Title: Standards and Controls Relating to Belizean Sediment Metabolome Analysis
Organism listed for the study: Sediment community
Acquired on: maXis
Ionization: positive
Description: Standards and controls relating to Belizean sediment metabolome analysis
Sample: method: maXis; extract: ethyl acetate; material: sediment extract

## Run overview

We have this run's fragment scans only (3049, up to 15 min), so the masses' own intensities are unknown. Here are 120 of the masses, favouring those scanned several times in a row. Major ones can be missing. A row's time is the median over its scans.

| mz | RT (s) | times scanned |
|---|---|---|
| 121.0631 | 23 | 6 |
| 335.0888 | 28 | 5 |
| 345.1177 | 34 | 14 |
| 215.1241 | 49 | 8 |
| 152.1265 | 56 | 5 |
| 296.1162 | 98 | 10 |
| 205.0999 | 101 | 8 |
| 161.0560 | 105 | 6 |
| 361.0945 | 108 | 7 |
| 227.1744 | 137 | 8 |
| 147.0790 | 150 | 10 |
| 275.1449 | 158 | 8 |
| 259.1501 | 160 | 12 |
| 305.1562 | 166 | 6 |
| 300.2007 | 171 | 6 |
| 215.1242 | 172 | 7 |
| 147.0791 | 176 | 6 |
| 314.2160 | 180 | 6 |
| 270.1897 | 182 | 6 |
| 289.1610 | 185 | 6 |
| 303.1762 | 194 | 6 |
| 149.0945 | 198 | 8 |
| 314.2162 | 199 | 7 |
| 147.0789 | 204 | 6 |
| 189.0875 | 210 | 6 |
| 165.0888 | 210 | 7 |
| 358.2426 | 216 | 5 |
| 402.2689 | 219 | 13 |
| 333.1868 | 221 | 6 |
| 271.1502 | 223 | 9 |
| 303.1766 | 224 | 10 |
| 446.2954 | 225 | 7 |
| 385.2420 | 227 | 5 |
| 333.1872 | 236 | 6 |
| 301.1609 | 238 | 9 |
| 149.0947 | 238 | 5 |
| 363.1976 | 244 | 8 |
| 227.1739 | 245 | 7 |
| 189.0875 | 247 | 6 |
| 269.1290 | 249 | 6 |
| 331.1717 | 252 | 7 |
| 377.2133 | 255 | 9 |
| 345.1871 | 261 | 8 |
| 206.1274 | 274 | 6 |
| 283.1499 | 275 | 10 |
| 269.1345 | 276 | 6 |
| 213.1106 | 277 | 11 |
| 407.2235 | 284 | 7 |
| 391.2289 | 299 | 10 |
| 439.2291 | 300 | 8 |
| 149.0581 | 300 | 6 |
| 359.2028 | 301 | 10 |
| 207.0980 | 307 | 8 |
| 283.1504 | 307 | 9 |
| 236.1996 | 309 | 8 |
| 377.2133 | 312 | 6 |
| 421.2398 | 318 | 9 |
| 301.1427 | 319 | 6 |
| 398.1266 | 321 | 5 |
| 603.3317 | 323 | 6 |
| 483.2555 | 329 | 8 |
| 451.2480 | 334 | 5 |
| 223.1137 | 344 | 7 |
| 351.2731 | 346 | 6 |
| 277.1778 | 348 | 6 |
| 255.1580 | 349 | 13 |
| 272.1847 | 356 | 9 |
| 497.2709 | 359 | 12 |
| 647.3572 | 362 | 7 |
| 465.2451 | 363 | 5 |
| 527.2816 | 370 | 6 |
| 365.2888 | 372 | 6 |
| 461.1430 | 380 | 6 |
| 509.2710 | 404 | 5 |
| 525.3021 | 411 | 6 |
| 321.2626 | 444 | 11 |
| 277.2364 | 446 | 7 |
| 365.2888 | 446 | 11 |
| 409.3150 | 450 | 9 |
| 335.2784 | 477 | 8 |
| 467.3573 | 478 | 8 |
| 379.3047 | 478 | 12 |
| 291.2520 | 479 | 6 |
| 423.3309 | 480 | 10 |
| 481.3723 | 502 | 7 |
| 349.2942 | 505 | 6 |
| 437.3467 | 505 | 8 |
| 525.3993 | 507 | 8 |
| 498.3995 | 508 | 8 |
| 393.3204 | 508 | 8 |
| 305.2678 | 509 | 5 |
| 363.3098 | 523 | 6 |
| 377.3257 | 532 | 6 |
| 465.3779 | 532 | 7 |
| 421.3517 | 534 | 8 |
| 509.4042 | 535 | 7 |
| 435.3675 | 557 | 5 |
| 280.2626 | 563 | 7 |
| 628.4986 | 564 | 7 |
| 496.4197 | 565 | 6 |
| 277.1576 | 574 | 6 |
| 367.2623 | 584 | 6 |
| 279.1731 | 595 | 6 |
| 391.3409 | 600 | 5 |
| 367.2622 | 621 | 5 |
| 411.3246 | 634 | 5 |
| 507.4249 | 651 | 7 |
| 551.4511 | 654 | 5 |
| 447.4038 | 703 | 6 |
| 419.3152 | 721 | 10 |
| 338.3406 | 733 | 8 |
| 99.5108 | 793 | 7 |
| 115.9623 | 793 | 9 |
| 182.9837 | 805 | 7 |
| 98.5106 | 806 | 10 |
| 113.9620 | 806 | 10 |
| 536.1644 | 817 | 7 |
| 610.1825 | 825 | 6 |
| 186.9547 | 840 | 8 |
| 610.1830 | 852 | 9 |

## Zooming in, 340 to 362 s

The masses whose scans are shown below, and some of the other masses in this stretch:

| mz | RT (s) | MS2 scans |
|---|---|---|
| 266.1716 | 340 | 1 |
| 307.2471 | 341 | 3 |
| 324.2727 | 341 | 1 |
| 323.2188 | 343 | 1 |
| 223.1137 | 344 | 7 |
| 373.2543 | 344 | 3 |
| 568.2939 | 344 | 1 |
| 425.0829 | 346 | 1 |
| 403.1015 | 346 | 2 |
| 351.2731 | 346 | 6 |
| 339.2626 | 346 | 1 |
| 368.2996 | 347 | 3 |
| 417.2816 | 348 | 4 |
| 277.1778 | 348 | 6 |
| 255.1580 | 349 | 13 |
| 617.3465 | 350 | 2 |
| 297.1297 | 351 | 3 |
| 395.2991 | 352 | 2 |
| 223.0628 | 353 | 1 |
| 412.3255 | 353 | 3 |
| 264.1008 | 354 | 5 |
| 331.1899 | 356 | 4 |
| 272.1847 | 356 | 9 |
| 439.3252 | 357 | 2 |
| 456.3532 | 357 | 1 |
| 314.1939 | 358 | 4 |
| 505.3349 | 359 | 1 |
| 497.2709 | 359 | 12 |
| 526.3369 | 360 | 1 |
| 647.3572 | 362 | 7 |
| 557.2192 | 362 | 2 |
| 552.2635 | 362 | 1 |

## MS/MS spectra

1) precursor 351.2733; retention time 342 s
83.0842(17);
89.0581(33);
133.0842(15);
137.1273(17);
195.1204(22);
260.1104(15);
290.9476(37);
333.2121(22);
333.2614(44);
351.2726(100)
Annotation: Tentative composition C18H39O6+.

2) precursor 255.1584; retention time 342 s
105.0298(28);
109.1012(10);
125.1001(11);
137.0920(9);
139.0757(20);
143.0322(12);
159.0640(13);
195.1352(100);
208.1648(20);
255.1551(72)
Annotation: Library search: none. No confident formula.

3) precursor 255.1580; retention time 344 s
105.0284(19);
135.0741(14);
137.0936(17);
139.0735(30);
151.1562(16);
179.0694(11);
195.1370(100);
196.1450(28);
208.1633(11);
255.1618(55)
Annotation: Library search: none. No confident formula. Mass differences fit C2H4O2 to 195.1370.

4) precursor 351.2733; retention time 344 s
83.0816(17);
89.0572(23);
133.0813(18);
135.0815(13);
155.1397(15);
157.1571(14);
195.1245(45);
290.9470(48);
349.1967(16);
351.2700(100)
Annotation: Tentative composition C18H39O6+. Some main peaks are unassigned, so the spectrum may be mixed.

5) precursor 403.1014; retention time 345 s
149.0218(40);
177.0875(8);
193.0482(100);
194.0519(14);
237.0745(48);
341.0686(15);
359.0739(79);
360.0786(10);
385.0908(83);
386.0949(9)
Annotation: [M+H]+ of C20H18O9; best candidate, uncertain: O=C(O)c1ccc(C(=O)OCCOC(=O)c2ccc(C(=O)OCCO)cc2)cc1. Confidence 0.55.
Chance of each structure for C20H18O9 [M+H]+:
- O=C(O)c1ccc(C(=O)OCCOC(=O)c2ccc(C(=O)OCCO)cc2)cc1 (0.55)
- O=C(O)c1ccc(C(=O)OCCOCCOC(=O)c2ccc(C(=O)O)cc2)cc1 (0.03)
- other (0.42)
Annotated peaks:
- 149.0218 = C8H5O3+
- 193.0482 = C10H9O4+
- 237.0745 = C12H13O5+
- 359.0739 = C18H15O8+
- 385.0908 = C20H17O8+

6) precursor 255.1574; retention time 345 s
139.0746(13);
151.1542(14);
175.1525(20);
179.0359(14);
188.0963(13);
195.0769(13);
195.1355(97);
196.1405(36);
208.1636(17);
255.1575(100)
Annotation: Tentative composition C14H23O4+. A better scan would help confirm this. Some main peaks are unassigned, so the spectrum may be mixed.

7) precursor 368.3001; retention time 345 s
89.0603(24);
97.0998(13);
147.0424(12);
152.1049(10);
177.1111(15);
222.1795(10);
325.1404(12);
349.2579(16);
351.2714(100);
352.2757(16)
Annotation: Tentative composition C18H42NO6+. This ion alone may not settle the call. Confidence 0.70.
Annotated peaks:
- 97.0998 = C7H13+
- 177.1111 = C8H17O4+
- 351.2714 = C18H39O6+

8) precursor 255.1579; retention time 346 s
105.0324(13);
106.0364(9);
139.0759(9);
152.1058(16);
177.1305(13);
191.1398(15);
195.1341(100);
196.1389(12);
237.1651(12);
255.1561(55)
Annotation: The ion is C14H23O4+. A better scan would help confirm this. Some main peaks are unassigned, so the spectrum may be mixed.

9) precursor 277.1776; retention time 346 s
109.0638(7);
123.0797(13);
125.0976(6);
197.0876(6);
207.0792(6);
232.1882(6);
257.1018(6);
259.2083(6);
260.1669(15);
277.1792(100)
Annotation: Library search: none. No confident formula. By mass alone: 123.0797 C8H11O+, 109.0638 C7H9O+.

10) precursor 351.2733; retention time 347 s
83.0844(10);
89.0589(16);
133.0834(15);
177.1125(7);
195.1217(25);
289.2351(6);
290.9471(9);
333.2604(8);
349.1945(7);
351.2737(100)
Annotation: Likely formula C18H38O6 ([M+H]+, ion C18H39O6+).

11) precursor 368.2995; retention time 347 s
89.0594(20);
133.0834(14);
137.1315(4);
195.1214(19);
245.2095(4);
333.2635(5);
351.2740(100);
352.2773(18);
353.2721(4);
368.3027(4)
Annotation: Comes out with scan 10, and together they fit one molecule, C18H38O6, as [M+H]+ there and [M+NH4]+ here. So this ion is probably C18H42NO6+.

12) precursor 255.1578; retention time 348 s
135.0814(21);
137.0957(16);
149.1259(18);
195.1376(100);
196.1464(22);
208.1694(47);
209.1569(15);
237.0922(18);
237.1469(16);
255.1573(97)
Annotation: Tentative composition C14H23O4+. A better scan would help confirm this.

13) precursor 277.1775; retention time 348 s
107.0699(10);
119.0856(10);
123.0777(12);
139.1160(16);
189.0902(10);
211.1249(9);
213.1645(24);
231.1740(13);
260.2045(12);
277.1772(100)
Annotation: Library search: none. No confident formula. By mass alone: 107.0699 C4H11O3+.

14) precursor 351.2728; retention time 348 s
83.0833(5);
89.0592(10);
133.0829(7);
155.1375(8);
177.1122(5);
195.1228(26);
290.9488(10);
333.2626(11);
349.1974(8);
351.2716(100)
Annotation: Tentative composition C18H39O6+. A better scan would help confirm this.

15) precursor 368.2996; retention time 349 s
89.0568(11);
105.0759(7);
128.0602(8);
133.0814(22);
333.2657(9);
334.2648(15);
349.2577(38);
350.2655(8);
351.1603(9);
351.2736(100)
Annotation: Comes out with scan 10, and together they fit one molecule, C18H38O6, as [M+H]+ there and [M+NH4]+ here. The ion is then C18H42NO6+.

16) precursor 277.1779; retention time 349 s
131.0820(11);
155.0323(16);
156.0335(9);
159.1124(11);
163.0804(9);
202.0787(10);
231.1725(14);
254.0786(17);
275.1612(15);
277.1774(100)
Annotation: Tentative composition C17H25O3+. A better scan would help confirm this.

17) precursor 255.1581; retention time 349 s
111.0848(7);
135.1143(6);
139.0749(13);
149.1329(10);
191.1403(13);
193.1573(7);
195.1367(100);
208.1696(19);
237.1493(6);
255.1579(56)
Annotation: The ion is C14H23O4+. Confidence 0.94.
Annotated peaks:
- 139.0749 = C8H11O2+
- 193.1573 = C13H21O+
- 195.1367 = C12H19O2+
- 255.1579 = C14H23O4+ precursor

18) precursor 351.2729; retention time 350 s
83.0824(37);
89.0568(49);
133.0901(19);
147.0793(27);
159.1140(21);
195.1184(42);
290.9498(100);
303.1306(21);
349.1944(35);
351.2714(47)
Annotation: Tentative composition C18H39O6+. A better scan would help confirm this. Some main peaks are unassigned, so the spectrum may be mixed.

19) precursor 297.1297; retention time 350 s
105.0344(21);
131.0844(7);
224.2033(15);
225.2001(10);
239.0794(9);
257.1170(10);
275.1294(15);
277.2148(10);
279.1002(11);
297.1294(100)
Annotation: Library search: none. No confident formula. By mass alone: 131.0844 C10H11+.

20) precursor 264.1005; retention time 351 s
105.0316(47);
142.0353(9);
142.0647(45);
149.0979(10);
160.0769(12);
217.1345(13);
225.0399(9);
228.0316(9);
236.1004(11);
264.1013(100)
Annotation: Tentative composition C17H14NO2+. A better scan would help confirm this.

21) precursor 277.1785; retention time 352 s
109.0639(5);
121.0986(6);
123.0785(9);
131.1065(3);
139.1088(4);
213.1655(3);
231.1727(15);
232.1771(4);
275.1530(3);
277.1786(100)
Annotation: Tentative composition C17H25O3+.

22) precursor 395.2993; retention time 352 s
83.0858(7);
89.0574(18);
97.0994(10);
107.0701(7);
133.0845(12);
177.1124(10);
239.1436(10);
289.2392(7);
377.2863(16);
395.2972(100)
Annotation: Tentative composition C20H43O7+.

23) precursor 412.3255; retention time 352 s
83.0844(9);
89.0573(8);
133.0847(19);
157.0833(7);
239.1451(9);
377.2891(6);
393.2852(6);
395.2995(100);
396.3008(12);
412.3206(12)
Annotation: Tentative composition C20H46NO7+.

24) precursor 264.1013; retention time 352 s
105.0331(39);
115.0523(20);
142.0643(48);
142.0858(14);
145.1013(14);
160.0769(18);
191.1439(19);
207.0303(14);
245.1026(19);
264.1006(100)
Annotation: Tentative composition C17H14NO2+.

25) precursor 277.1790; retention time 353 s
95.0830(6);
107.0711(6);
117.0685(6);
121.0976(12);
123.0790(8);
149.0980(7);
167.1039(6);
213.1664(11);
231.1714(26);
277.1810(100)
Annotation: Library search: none. No confident formula. Mass differences fit CH2O2 to 231.1714. By mass alone: 117.0685 C9H9+.

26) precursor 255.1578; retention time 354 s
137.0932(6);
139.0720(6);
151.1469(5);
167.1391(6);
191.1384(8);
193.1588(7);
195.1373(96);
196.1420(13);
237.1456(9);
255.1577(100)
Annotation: Tentative composition C14H23O4+. A better scan would help confirm this. Confidence 0.80.
Annotated peaks:
- 151.1469 = C11H19+
- 195.1373 = C12H19O2+
- 255.1577 = C14H23O4+ precursor

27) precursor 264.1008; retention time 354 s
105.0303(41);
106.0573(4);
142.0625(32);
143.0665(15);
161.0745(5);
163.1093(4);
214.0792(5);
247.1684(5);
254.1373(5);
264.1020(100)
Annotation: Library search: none. No confident formula.

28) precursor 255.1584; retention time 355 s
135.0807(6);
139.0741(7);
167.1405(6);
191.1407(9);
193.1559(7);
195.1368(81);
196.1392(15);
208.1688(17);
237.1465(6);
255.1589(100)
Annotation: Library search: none. Tentative formulas, best first: C14H23O4+, score 0.61. Top candidate: [M+H]+ of C14H22O4. Assuming C14H23O4+: assigned ions: 237.1465 C14H21O3+, 195.1368 C12H19O2+, 191.1407 C13H19O+, 139.0741 C8H11O2+. Mass differences fit C2H4O2 to 195.1368, CH2O2 + H2O to 191.1407.

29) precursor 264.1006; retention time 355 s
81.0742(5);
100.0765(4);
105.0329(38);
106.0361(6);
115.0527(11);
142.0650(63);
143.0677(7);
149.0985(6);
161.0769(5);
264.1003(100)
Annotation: Tentative composition C17H14NO2+. A better scan would help confirm this. Confidence 0.79.
Annotated peaks:
- 105.0329 = C7H5O+
- 115.0527 = C9H7+
- 142.0650 = C10H8N+
- 264.1003 = C17H14NO2+ precursor

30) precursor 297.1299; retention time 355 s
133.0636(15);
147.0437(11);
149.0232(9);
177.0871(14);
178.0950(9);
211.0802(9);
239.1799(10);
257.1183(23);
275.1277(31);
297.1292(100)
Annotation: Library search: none. No confident formula.

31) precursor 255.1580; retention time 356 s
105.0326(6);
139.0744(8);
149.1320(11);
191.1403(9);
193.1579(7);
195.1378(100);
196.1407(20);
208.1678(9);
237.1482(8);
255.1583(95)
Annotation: Tentative composition C14H23O4+.

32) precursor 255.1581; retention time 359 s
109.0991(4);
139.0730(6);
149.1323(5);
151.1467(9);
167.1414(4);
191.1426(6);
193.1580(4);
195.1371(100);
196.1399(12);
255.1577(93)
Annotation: Likely formula C14H22O4 ([M+H]+, ion C14H23O4+). Confidence 0.89.
Annotated peaks:
- 149.1323 = C11H17+
- 151.1467 = C11H19+
- 167.1414 = C11H19O+
- 191.1426 = C13H19O+
- 193.1580 = C13H21O+
- 195.1371 = C12H19O2+
- 255.1577 = C14H23O4+ precursor

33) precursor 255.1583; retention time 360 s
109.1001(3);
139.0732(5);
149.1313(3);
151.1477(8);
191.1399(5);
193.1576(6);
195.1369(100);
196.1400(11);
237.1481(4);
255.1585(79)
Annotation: The ion is C14H23O4+. A better scan would help confirm this. Confidence 0.92.
Annotated peaks:
- 151.1477 = C11H19+
- 193.1576 = C13H21O+
- 195.1369 = C12H19O2+
- 255.1585 = C14H23O4+ precursor

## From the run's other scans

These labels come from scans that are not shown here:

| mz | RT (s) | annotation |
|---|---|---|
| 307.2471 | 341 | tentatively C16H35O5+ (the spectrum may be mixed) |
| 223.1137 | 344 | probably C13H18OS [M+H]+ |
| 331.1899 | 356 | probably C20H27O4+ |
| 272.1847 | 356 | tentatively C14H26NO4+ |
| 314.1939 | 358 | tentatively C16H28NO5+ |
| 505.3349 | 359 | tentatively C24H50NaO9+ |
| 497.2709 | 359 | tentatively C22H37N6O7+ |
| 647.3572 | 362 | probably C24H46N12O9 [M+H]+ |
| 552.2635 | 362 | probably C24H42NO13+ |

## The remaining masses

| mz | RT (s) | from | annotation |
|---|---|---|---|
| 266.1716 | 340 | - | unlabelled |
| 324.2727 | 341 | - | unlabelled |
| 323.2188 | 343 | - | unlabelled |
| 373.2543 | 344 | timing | probably [M+Na]+ of the molecule that gives 351.2731 (C18H38O6) |
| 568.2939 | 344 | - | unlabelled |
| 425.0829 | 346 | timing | probably [M+Na]+ of the molecule that gives 403.1015 (C20H18O9), usually a lab contaminant |
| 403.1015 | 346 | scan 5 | tentatively O=C(O)c1ccc(C(=O)OCCOC(=O)c2ccc(C(=O)OCCO)cc2)cc1, C20H18O9 [M+H]+, usually a lab contaminant |
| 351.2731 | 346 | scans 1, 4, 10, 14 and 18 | probably C18H38O6 [M+H]+ |
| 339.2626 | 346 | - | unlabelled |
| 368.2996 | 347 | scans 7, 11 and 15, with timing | probably [M+NH4]+ of the molecule that gives 351.2731 (C18H38O6) |
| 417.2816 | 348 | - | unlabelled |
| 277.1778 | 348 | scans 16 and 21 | tentatively C17H25O3+ |
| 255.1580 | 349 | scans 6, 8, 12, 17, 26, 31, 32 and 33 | probably C14H22O4 [M+H]+ |
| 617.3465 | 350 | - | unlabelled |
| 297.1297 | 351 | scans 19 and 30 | unlabelled |
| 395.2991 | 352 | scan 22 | tentatively C20H43O7+ |
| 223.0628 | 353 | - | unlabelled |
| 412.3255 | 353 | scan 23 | tentatively C20H46NO7+ |
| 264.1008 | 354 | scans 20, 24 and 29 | tentatively C17H14NO2+ |
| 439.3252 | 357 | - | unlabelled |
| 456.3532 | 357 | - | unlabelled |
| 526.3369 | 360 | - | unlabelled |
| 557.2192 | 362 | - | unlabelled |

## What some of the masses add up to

- At 346 s, 2 masses probably come from one molecule, tentatively O=C(O)c1ccc(C(=O)OCCOC(=O)c2ccc(C(=O)OCCO)cc2)cc1 (C20H18O9), usually a lab contaminant: 403.1015 [M+H]+ and 425.0829 [M+Na]+.
- At 346 s, 3 masses probably come from one molecule, C18H38O6: 351.2731 [M+H]+, 373.2543 [M+Na]+ and 368.2996 [M+NH4]+.